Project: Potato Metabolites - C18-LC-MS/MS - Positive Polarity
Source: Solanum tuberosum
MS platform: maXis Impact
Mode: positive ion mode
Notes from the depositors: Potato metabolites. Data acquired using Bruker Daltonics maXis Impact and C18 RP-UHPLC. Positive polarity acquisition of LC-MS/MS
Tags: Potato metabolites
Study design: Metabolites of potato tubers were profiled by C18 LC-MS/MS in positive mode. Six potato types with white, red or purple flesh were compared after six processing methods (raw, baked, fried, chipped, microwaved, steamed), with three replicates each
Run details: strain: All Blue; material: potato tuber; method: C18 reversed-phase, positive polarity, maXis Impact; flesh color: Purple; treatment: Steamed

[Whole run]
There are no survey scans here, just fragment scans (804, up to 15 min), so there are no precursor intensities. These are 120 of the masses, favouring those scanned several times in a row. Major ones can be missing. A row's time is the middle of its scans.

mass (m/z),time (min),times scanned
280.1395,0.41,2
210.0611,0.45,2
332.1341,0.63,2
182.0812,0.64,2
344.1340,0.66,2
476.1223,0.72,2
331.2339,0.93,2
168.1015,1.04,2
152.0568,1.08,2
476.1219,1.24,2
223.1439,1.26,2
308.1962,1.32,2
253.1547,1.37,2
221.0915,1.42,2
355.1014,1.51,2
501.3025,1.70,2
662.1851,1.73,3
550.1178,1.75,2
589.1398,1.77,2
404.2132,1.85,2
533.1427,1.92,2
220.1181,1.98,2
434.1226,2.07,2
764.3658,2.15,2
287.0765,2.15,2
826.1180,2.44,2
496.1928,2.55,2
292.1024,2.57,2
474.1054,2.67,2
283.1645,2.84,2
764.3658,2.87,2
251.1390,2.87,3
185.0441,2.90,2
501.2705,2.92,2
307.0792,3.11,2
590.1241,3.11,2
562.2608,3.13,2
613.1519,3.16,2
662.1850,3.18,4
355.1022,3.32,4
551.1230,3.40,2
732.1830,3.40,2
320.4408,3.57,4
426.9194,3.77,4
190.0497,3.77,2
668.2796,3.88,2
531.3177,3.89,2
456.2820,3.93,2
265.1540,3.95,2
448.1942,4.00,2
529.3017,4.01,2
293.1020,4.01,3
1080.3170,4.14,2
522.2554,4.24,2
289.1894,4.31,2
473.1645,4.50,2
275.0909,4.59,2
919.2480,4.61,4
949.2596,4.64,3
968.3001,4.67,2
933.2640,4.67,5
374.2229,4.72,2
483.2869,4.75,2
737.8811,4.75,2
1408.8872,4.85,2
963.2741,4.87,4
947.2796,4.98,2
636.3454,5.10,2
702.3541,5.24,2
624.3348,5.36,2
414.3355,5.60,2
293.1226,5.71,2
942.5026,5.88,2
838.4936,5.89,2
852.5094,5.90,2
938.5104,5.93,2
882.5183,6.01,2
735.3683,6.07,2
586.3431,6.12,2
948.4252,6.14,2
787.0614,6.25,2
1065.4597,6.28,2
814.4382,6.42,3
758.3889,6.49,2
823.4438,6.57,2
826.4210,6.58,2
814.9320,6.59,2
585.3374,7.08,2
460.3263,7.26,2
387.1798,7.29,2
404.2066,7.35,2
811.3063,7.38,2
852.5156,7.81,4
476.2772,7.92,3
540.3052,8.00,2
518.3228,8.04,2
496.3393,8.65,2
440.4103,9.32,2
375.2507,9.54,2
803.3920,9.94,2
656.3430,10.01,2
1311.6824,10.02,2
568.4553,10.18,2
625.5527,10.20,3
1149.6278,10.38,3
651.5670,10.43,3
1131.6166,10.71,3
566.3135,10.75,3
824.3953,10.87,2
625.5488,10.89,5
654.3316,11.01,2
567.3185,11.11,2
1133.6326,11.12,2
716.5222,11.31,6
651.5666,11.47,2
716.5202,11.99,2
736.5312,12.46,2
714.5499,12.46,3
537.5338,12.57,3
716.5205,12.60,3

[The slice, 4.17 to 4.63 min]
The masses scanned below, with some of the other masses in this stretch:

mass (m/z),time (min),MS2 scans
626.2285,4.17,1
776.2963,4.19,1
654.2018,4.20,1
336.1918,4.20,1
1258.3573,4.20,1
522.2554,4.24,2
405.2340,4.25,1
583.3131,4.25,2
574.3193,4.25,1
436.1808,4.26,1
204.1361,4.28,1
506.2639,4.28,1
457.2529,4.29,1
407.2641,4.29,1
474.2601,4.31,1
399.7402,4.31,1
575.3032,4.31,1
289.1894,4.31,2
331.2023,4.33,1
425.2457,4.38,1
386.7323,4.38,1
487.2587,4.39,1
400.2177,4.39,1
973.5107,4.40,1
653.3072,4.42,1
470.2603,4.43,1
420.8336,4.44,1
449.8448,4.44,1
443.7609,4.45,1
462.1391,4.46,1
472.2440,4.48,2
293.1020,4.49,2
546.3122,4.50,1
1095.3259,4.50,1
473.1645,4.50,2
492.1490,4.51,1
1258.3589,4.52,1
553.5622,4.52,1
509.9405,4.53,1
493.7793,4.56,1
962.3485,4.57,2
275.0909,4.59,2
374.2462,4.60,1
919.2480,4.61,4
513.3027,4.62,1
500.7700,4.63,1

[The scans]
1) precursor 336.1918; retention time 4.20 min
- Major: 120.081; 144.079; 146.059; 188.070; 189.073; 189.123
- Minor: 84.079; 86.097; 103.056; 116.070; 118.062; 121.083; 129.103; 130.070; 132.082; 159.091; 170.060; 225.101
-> C17H26N3O4+; most likely C17H25N3O4 as [M+H]+. No structure assigned. Confidence 0.94.
Peak assignments:
- 86.097: C5H12N+
- 116.070: C5H10NO2+
- 118.062: C3H8N3O2+
- 120.081: C8H10N+
- 132.082: C9H10N+
- 146.059: C9H8NO+
- 159.091: C10H11N2+
- 170.060: C11H8NO+
- 188.070: C11H10NO2+
- 189.123: C8H17N2O3+
- 225.101: C14H13N2O+

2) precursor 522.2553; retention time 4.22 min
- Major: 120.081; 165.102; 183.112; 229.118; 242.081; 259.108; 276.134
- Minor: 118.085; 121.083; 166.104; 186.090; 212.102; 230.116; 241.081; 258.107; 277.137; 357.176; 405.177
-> C24H36N5O8+; most likely C24H35N5O8 as [M+H]+. No structure assigned. Confidence 1.00.
Possible structures for C24H35N5O8 [M+H]+ (probability):
- CC(C)C(NC(=O)C(CCC(=O)O)NC(=O)C(CCC(N)=O)NC(=O)C(N)Cc1ccccc1)C(=O)O (in silico), p=21%
- other, p=79%
Peak assignments:
- 118.085: C5H12NO2+
- 120.081: C8H10N+
- 165.102: C9H13N2O+
- 183.112: C9H15N2O2+
- 186.090: C12H12NO+
- 212.102: C9H14N3O3+
- 229.118: C10H17N2O4+
- 241.081: C10H13N2O5+
- 242.081: C14H12NO3+
- 258.107: C10H16N3O5+
- 259.108: C14H15N2O3+
- 276.134: C14H18N3O3+
- 357.176: C15H25N4O6+
- 405.177: C19H25N4O6+

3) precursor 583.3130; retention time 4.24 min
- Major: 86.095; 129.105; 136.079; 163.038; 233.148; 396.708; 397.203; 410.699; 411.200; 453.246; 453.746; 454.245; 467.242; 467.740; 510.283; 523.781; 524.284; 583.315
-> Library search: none. No formula scored well. By mass alone: 86.095 C5H12N+. Often a marker: 86.095 (leucine or isoleucine immonium); isomers are possible.

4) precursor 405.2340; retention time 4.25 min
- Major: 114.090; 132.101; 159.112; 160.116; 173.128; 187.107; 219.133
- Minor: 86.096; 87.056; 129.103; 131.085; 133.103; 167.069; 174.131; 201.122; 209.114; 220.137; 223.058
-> C17H33N4O7+; most likely C17H32N4O7 as [M+H]+. No structure assigned. Confidence 0.98. Class: Polypeptides.
Possible structures for C17H32N4O7 [M+H]+ (probability):
- CC(C)CC(NC(=O)C(CO)NC(=O)C(NC(=O)C(N)CO)C(C)C)C(=O)O (in silico), p=16%
- CCC(C)C(NC(=O)C(CO)NC(=O)C(NC(=O)C(N)CO)C(C)C)C(=O)O (in silico), p=6%
- other, p=78%
Peak assignments:
- 86.096: C5H12N+
- 114.090: C6H12NO+
- 132.101: C6H14NO2+
- 159.112: C7H15N2O2+
- 173.128: C8H17N2O2+
- 187.107: C8H15N2O3+
- 201.122: C9H17N2O3+
- 219.133: C9H19N2O4+

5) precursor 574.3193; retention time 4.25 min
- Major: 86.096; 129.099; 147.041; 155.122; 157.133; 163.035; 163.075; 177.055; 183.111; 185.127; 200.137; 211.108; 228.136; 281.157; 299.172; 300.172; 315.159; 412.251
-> C24H44N7O9+; most likely C24H43N7O9 as [M+H]+. No structure assigned. Confidence 0.94.
Peak assignments:
- 86.096: C5H12N+
- 157.133: C8H17N2O+
- 163.075: C10H11O2+
- 177.055: C10H9O3+
- 185.127: C9H17N2O2+
- 211.108: C10H15N2O3+

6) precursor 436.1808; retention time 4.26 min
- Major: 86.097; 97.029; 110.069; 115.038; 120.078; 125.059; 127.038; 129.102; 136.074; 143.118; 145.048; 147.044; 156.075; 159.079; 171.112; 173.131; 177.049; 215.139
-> Ion formula probably C18H30NO11+. Confidence 0.53.
Peak assignments:
- 97.029: C5H5O2+
- 115.038: C5H7O3+
- 125.059: C7H9O2+
- 127.038: C6H7O3+
- 145.048: C6H9O4+
- 147.044: C9H7O2+
- 159.079: C11H11O+
- 173.131: C13H17+

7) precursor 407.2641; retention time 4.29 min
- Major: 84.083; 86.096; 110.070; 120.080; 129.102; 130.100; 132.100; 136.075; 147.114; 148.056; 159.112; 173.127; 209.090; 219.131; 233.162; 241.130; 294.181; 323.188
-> Tentatively isoleucylphenylalanyllysine, CCC(C)C(N)C(=O)NC(Cc1ccccc1)C(=O)NC(CCCCN)C(=O)O or a related isomer (C21H34N4O4, [M+H]+). Confidence 0.50. Class: Polypeptides. This scan alone may not settle the call.
Peak assignments:
- 86.096: C5H12N+
- 110.070: C5H8N3+
- 120.080: C8H10N+
- 136.075: C8H10NO+
- 147.114: C6H15N2O2+
- 159.112: C7H15N2O2+
- 173.127: C8H17N2O2+
- 241.130: C10H17N4O3+
- 294.181: C15H24N3O3+
- 323.188: C19H23N4O+

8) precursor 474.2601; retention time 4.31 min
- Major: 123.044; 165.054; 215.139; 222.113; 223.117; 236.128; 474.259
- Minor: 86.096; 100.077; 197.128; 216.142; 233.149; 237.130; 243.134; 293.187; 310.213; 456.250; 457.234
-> Likely Di-dihydrocaffeoyl spermidine, O=C(CCc1ccc(O)c(O)c1)NCCCCNCCCNC(=O)CCc1ccc(O)c(O)c1 or a close isomer (C25H35N3O6, [M+H]+). Confidence 0.85. Class: Phenols.
Possible structures for C25H35N3O6 [M+H]+ (probability):
- Di-dihydrocaffeoyl spermidine, O=C(CCc1ccc(O)c(O)c1)NCCCCNCCCNC(=O)CCc1ccc(O)c(O)c1, p=46%
- NCCCCN(CCCNC(=O)CCc1ccc(O)c(O)c1)C(=O)CCc1ccc(O)c(O)c1, p=9%
- NCCCN(CCCCNC(=O)CCc1ccc(O)c(O)c1)C(=O)CCc1ccc(O)c(O)c1, p=7%
- NCCCNCCCCN(C(=O)CCc1ccc(O)c(O)c1)C(=O)CCc1ccc(O)c(O)c1, p=3%
- other, p=35%
Peak assignments:
- 123.044: C7H7O2+
- 165.054: C9H9O3+
- 215.139: C10H19N2O3+
- 222.113: C12H16NO3+
- 236.128: C13H18NO3+
- 243.134: C11H19N2O4+
- 474.259: precursor

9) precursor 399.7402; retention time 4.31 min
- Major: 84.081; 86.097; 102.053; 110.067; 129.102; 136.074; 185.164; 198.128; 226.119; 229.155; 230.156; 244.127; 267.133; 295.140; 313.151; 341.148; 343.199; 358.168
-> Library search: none. No formula scored well. By mass alone: 102.053 C4H8NO2+, 86.097 C5H12N+, 84.081 C5H10N+. Often a marker: 86.097 (leucine or isoleucine immonium), 84.081 (lysine or pipecolate immonium); isomers are possible.

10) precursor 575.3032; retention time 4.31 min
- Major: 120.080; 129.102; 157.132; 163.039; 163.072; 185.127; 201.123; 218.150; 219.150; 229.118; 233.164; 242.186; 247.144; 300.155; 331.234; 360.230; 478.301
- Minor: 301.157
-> C24H43N6O10+; most likely C24H42N6O10 as [M+H]+. No structure assigned. This scan alone may not settle the call. Confidence 0.85.
Peak assignments:
- 120.080: C8H10N+
- 157.132: C8H17N2O+
- 163.039: C9H7O3+
- 185.127: C9H17N2O2+
- 201.123: C9H17N2O3+
- 218.150: C9H20N3O3+
- 219.150: C13H19N2O+
- 233.164: C14H21N2O+
- 242.186: C12H24N3O2+
- 247.144: C14H19N2O2+
- 300.155: C13H22N3O5+
- 331.234: C15H31N4O4+
- 360.230: C20H30N3O3+

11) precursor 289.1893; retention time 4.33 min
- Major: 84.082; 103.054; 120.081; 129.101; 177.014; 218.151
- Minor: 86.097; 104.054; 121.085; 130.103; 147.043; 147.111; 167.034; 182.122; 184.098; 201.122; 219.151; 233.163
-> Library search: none. Formula candidates: C17H25N2O2+, score 0.18. By mass alone: 147.111 C6H15N2O2+, 120.081 C8H10N+, 86.097 C5H12N+, 84.082 C5H10N+. Often a marker: 120.081 (phenylalanine immonium), 84.082 (lysine or pipecolate immonium); isomers are possible.

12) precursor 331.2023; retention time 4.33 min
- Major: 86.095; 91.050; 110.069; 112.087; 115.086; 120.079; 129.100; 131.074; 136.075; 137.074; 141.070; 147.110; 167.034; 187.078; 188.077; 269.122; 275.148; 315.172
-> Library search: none. No formula scored well. By mass alone: 141.070 C11H9+, 115.086 C5H11N2O+, 86.095 C5H12N+. Often a marker: 86.095 (leucine or isoleucine immonium); isomers are possible.

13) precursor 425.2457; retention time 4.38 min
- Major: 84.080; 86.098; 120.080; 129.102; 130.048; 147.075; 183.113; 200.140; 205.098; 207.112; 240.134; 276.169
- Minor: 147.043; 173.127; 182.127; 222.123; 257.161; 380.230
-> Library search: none. No formula scored well. By mass alone: 147.075 C5H11N2O3+, 86.098 C5H12N+, 84.080 C5H10N+. Often a marker: 84.080 (lysine or pipecolate immonium); isomers are possible.

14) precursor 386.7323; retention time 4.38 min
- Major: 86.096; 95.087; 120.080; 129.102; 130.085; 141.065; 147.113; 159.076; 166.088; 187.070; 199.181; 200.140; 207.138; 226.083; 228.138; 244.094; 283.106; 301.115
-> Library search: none. No formula scored well. By mass alone: 120.080 C8H10N+, 95.087 C7H11+, 86.096 C5H12N+. Often a marker: 120.080 (phenylalanine immonium), 86.096 (leucine or isoleucine immonium); isomers are possible.

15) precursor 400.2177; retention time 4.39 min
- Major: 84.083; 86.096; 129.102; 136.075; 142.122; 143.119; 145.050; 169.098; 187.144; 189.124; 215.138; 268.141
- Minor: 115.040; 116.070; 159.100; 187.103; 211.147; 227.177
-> Ion formula probably C16H34NO10+. This scan alone may not settle the call. Much of the strong signal is not assigned to this ion.

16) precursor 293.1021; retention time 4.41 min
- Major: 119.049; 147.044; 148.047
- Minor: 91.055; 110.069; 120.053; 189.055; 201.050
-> Composition C15H17O6+; not identified further. Confidence 0.99. Class: Cinnamic acids and derivatives.
Peak assignments:
- 91.055: C7H7+
- 119.049: C8H7O+
- 147.044: C9H7O2+

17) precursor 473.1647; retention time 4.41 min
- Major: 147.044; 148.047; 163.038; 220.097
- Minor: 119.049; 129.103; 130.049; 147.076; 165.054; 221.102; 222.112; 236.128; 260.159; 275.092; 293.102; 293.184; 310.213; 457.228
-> C21H29O12+; most likely C21H28O12 as [M+H]+. No structure assigned. Confidence 0.96.
Possible structures for C21H28O12 [M+H]+ (probability):
- CC1OC(OCC2OC(O)C(O)C(O)C2O)C(O)C(O)C1OC(=O)C=Cc1ccc(O)cc1 (in silico), p=7%
- CC1OC(OCC2OC(O)C(O)C(O)C2O)C(OC(=O)C=Cc2ccc(O)cc2)C(O)C1O (in silico), p=4%
- other, p=89%
Peak assignments:
- 119.049: C8H7O+
- 147.044: C9H7O2+
- 163.038: C9H7O3+
- 275.092: C15H15O5+
- 293.102: C15H17O6+

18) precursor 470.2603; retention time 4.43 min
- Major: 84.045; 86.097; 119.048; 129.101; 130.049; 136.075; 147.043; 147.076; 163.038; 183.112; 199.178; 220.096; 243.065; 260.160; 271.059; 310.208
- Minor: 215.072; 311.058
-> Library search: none. No formula scored well. By mass alone: 86.097 C5H12N+, 84.045 C4H6NO+. Often a marker: 86.097 (leucine or isoleucine immonium); isomers are possible.

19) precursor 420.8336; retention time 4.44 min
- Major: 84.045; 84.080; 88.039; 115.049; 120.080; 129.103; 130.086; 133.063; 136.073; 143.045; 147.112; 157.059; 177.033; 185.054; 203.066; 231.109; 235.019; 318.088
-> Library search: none. No formula scored well. By mass alone: 147.112 C6H15N2O2+, 120.080 C8H10N+, 115.049 C4H7N2O2+, 88.039 C3H6NO2+, 84.080 C5H10N+, 84.045 C4H6NO+. Often a marker: 120.080 (phenylalanine immonium), 84.080 (lysine or pipecolate immonium), 84.045 (glutamate or glutamine fragment); isomers are possible.

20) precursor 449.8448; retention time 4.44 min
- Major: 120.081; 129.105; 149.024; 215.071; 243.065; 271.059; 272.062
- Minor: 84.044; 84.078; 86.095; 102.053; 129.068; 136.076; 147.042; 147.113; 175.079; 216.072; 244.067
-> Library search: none. No formula scored well. By mass alone: 136.076 C8H10NO+, 120.081 C8H10N+.

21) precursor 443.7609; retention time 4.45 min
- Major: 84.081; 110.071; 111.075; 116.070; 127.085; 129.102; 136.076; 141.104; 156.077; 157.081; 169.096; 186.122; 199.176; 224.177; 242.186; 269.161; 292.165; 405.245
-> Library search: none. No formula scored well. By mass alone: 116.070 C5H10NO2+, 84.081 C5H10N+. Often a marker: 84.081 (lysine or pipecolate immonium); isomers are possible.

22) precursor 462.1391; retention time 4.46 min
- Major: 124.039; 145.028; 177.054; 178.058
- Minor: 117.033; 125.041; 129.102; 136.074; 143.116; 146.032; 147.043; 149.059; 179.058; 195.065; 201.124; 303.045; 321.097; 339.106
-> C22H24NO10+; most likely C22H23NO10 as [M+H]+. No structure assigned. Confidence 0.95. Class: Cinnamic acids and derivatives.
Possible structures for C22H23NO10 [M+H]+ (probability):
- COc1cc(C=CC(=O)OCC2OC(OC(=O)c3cccnc3)C(O)C(O)C2O)ccc1O (in silico), p=10%
- COc1cc(C=CC(=O)OCC2OC([n+]3cccc(C(=O)[O-])c3)C(O)C(O)C2O)ccc1O (in silico), p=6%
- other, p=84%
Peak assignments:
- 117.033: C8H5O+
- 124.039: C6H6NO2+
- 145.028: C9H5O2+
- 177.054: C10H9O3+
- 321.097: C16H17O7+

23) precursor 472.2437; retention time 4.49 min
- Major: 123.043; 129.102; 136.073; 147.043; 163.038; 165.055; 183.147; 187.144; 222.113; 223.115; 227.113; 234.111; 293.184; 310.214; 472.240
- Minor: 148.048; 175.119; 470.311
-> Tentatively O=C(C=Cc1ccc(O)c(O)c1)NCCCCNCCCNC(=O)CCc1ccc(O)c(O)c1 (C25H33N3O6, [M+H]+). Confidence 0.55.
Possible structures for C25H33N3O6 [M+H]+ (probability):
- O=C(C=Cc1ccc(O)c(O)c1)NCCCCNCCCNC(=O)CCc1ccc(O)c(O)c1, p=55%
- other, p=45%
Peak assignments:
- 123.043: C7H7O2+
- 147.043: C9H7O2+
- 163.038: C9H7O3+
- 165.055: C9H9O3+
- 183.147: C10H19N2O+
- 187.144: C9H19N2O2+
- 222.113: C12H16NO3+
- 234.111: C13H16NO3+
- 293.184: C16H25N2O3+
- 472.240: precursor

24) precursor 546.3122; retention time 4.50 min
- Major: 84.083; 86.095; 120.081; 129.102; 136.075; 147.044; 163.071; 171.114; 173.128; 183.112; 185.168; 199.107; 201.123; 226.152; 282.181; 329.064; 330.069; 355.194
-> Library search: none. No formula scored well. By mass alone: 120.081 C8H10N+, 86.095 C5H12N+. Often a marker: 120.081 (phenylalanine immonium), 86.095 (leucine or isoleucine immonium); isomers are possible.

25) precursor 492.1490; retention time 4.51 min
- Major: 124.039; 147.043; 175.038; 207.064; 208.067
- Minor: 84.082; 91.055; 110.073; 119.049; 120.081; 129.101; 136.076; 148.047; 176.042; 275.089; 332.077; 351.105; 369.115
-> C23H26NO11+; most likely C23H25NO11 as [M+H]+. No structure assigned. Confidence 0.94. Class: Cinnamic acids and derivatives.
Possible structures for C23H25NO11 [M+H]+ (probability):
- COc1cc(C=CC(=O)OCC2OC(OC(=O)c3cccnc3)C(O)C(O)C2O)cc(OC)c1O (in silico), p=21%
- other, p=79%
Peak assignments:
- 119.049: C8H7O+
- 124.039: C6H6NO2+
- 147.043: C9H7O2+
- 175.038: C10H7O3+
- 207.064: C11H11O4+
- 275.089: C15H15O5+
- 332.077: C16H14NO7+
- 351.105: C17H19O8+

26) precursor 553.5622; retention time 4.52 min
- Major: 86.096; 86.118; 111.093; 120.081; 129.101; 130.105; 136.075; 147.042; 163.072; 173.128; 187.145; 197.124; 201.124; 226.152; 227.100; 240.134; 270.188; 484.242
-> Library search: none. No formula scored well. By mass alone: 120.081 C8H10N+, 111.093 C6H11N2+, 86.096 C5H12N+. Often a marker: 86.096 (leucine or isoleucine immonium); isomers are possible.

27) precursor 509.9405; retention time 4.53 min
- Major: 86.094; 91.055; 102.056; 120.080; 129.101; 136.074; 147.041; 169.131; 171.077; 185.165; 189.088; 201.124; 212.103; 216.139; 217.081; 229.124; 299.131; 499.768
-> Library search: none. No formula scored well. By mass alone: 102.056 C4H8NO2+.

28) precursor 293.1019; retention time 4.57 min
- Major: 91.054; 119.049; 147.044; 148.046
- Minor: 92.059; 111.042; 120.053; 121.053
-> Composition C15H17O6+; not identified further. Confidence 0.99. Class: Cinnamic acids and derivatives. May be an in-source fragment.
Peak assignments:
- 91.054: C7H7+
- 119.049: C8H7O+
- 147.044: C9H7O2+

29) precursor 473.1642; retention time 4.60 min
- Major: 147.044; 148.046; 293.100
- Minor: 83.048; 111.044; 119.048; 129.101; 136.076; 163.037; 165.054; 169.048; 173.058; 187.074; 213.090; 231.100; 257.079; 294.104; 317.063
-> C21H29O12+; most likely C21H28O12 as [M+H]+. No structure assigned. Confidence 0.93.
Possible structures for C21H28O12 [M+H]+ (probability):
- CC1OC(OCC2OC(O)C(O)C(O)C2O)C(O)C(O)C1OC(=O)C=Cc1ccc(O)cc1 (in silico), p=10%
- CC1OC(OCC2OC(O)C(O)C(O)C2O)C(OC(=O)C=Cc2ccc(O)cc2)C(O)C1O (in silico), p=5%
- other, p=85%
Peak assignments:
- 111.044: C6H7O2+
- 119.048: C8H7O+
- 147.044: C9H7O2+
- 293.100: C15H17O6+

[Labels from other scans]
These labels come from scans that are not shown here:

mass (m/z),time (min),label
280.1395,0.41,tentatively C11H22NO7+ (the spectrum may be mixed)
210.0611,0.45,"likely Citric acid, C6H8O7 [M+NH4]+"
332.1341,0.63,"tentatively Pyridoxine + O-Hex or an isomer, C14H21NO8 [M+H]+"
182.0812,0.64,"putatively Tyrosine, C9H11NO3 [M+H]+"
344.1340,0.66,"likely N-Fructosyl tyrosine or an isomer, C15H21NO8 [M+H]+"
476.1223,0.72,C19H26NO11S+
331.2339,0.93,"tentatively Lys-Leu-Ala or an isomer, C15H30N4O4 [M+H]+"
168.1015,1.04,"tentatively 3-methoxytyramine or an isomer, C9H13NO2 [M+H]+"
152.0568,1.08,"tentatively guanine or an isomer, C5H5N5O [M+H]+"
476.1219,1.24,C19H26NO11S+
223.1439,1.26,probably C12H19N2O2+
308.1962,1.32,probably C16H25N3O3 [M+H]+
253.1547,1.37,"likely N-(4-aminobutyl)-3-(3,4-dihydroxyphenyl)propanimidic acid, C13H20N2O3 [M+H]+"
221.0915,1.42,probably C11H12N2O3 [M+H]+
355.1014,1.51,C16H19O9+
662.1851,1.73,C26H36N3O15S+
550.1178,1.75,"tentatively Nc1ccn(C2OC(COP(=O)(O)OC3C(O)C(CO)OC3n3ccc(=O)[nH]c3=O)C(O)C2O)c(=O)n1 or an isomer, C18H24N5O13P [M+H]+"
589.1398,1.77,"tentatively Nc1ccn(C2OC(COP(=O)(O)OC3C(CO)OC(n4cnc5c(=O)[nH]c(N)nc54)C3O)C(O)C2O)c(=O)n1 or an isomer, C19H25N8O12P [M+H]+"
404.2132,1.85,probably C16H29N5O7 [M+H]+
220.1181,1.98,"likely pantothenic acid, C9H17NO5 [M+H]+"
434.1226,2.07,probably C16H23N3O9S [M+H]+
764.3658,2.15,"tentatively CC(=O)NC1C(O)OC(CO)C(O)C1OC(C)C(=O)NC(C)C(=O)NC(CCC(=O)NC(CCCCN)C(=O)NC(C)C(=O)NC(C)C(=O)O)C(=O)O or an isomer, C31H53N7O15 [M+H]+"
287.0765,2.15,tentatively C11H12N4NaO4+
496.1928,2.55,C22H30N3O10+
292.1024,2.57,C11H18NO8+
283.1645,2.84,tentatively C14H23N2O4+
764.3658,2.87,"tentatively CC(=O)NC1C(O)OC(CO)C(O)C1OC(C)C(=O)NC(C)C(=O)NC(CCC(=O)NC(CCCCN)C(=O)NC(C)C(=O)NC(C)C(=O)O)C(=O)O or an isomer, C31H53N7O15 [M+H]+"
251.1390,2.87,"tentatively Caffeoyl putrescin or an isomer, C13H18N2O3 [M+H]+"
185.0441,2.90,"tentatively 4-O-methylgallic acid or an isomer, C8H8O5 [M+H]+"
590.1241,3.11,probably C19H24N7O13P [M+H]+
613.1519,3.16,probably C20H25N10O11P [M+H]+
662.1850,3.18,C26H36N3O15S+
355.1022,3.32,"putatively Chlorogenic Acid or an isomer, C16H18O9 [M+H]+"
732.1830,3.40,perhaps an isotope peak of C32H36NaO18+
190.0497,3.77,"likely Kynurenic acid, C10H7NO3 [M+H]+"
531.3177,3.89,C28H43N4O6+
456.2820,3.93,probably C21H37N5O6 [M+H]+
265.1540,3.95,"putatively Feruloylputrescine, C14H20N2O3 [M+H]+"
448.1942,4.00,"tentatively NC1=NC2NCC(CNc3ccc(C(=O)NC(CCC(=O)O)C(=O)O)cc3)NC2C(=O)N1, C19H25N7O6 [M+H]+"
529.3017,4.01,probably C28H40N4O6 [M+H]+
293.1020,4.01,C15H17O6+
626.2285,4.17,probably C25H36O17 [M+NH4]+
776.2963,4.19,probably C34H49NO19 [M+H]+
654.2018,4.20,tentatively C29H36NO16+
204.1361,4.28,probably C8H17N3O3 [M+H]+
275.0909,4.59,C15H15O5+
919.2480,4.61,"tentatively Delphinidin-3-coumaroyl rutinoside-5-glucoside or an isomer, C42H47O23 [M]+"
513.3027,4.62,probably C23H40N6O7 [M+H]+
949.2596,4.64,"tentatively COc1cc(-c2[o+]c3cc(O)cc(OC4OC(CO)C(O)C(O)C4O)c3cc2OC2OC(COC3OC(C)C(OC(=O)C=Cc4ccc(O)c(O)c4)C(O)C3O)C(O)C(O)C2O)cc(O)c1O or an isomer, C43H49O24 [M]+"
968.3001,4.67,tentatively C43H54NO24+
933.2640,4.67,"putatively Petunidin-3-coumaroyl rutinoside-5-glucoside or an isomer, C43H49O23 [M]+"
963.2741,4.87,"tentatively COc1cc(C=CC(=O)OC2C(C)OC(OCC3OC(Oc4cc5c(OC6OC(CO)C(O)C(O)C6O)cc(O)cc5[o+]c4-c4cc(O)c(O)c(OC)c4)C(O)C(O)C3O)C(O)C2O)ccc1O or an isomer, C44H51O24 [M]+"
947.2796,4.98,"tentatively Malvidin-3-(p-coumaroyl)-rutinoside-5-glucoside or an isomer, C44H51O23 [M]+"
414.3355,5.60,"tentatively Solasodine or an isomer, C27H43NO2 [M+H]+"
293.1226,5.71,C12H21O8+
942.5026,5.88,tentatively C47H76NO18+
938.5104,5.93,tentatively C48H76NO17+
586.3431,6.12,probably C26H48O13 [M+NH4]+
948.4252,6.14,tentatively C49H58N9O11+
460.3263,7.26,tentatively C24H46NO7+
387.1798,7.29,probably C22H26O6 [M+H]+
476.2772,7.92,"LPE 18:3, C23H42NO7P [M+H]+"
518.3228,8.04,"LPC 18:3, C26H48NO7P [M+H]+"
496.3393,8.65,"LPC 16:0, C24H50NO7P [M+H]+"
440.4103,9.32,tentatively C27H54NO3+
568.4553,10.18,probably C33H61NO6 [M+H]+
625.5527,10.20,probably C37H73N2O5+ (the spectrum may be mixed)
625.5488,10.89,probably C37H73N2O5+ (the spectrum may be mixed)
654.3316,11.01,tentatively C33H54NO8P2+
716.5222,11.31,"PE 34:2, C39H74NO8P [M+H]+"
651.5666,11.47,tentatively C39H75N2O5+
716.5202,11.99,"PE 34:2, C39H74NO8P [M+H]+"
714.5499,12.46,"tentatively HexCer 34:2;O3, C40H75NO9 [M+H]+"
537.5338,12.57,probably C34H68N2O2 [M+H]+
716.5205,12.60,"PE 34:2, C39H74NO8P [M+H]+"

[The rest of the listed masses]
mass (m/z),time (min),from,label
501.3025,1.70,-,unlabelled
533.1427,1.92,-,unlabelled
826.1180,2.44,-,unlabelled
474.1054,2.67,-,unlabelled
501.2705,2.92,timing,probably [2M+H]+ of the molecule that gives 251.1390 (tentatively Caffeoyl putrescin or an isomer)
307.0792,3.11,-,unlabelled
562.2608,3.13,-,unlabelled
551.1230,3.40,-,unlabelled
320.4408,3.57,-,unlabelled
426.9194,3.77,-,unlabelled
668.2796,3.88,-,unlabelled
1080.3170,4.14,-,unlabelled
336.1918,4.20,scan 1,probably C17H25N3O4 [M+H]+
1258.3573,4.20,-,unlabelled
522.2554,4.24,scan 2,probably C24H35N5O8 [M+H]+
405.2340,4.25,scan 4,probably C17H32N4O7 [M+H]+
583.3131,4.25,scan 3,unlabelled
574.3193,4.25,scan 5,probably C24H43N7O9 [M+H]+
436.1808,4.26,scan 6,tentatively C18H30NO11+
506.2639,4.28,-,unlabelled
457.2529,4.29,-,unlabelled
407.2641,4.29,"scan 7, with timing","tentatively isoleucylphenylalanyllysine or an isomer, C21H34N4O4 [M+H]+, though it may just be [2M+H]+ of the molecule that gives 204.1361 (C8H17N3O3)"
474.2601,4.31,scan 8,"likely Di-dihydrocaffeoyl spermidine or an isomer, C25H35N3O6 [M+H]+"
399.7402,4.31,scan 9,unlabelled
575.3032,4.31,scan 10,probably C24H42N6O10 [M+H]+
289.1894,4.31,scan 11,unlabelled
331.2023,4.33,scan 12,unlabelled
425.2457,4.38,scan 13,unlabelled
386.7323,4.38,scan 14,unlabelled
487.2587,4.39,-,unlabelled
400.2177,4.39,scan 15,tentatively C16H34NO10+ (the spectrum may be mixed)
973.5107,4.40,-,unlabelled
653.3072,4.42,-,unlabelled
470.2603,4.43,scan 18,unlabelled
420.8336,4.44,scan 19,unlabelled
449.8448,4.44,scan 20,unlabelled
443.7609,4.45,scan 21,unlabelled
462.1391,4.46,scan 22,probably C22H23NO10 [M+H]+
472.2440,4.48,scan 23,"tentatively O=C(C=Cc1ccc(O)c(O)c1)NCCCCNCCCNC(=O)CCc1ccc(O)c(O)c1, C25H33N3O6 [M+H]+"
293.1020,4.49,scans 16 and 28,C15H17O6+
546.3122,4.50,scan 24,unlabelled
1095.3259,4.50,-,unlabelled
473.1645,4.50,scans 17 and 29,probably C21H28O12 [M+H]+
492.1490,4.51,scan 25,probably C23H25NO11 [M+H]+
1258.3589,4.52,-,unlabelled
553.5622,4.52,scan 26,unlabelled
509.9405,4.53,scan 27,unlabelled
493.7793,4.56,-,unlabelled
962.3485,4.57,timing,probably [2M+NH4]+ of the molecule that gives 473.1645 (C21H28O12)
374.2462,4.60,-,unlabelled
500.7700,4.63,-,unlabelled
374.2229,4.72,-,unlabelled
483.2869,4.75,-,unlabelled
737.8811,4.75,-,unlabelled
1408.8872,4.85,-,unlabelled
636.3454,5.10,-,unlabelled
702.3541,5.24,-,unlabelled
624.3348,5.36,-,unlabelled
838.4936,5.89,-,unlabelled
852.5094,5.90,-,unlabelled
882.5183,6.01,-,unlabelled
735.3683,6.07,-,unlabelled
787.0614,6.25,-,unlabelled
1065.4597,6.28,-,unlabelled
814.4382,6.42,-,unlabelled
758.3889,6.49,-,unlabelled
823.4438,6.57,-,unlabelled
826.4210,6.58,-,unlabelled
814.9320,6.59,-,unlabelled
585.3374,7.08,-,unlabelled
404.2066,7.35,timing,probably [M+NH4]+ of the molecule that gives 387.1798 (C22H26O6)
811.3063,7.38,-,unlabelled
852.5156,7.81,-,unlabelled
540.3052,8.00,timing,probably [M+Na]+ of the molecule that gives 518.3228 (LPC 18:3)
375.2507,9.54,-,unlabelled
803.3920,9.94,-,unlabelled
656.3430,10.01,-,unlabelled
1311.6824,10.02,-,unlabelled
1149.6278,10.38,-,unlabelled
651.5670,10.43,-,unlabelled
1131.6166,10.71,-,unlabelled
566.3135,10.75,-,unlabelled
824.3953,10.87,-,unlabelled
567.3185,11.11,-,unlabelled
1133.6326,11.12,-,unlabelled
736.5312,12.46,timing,probably [M+Na]+ of the molecule that gives 714.5499 (tentatively HexCer 34:2;O3)

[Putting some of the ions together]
- At 2.87 min, 2 masses probably come from one molecule, tentatively Caffeoyl putrescin or an isomer (C13H18N2O3): 251.1390 [M+H]+ and 501.2705 [2M+H]+.
- At 4.50 min, 2 masses probably come from one molecule, C21H28O12: 473.1645 [M+H]+ and 962.3485 [2M+NH4]+.
- At 7.29 min, 2 masses probably come from one molecule, C22H26O6: 387.1798 [M+H]+ and 404.2066 [M+NH4]+.
- At 8.04 min, 2 masses probably come from one molecule, LPC 18:3 (C26H48NO7P): 518.3228 [M+H]+ and 540.3052 [M+Na]+.
- At 12.46 min, 2 masses probably come from one molecule, tentatively HexCer 34:2;O3 (C40H75NO9): 714.5499 [M+H]+ and 736.5312 [M+Na]+.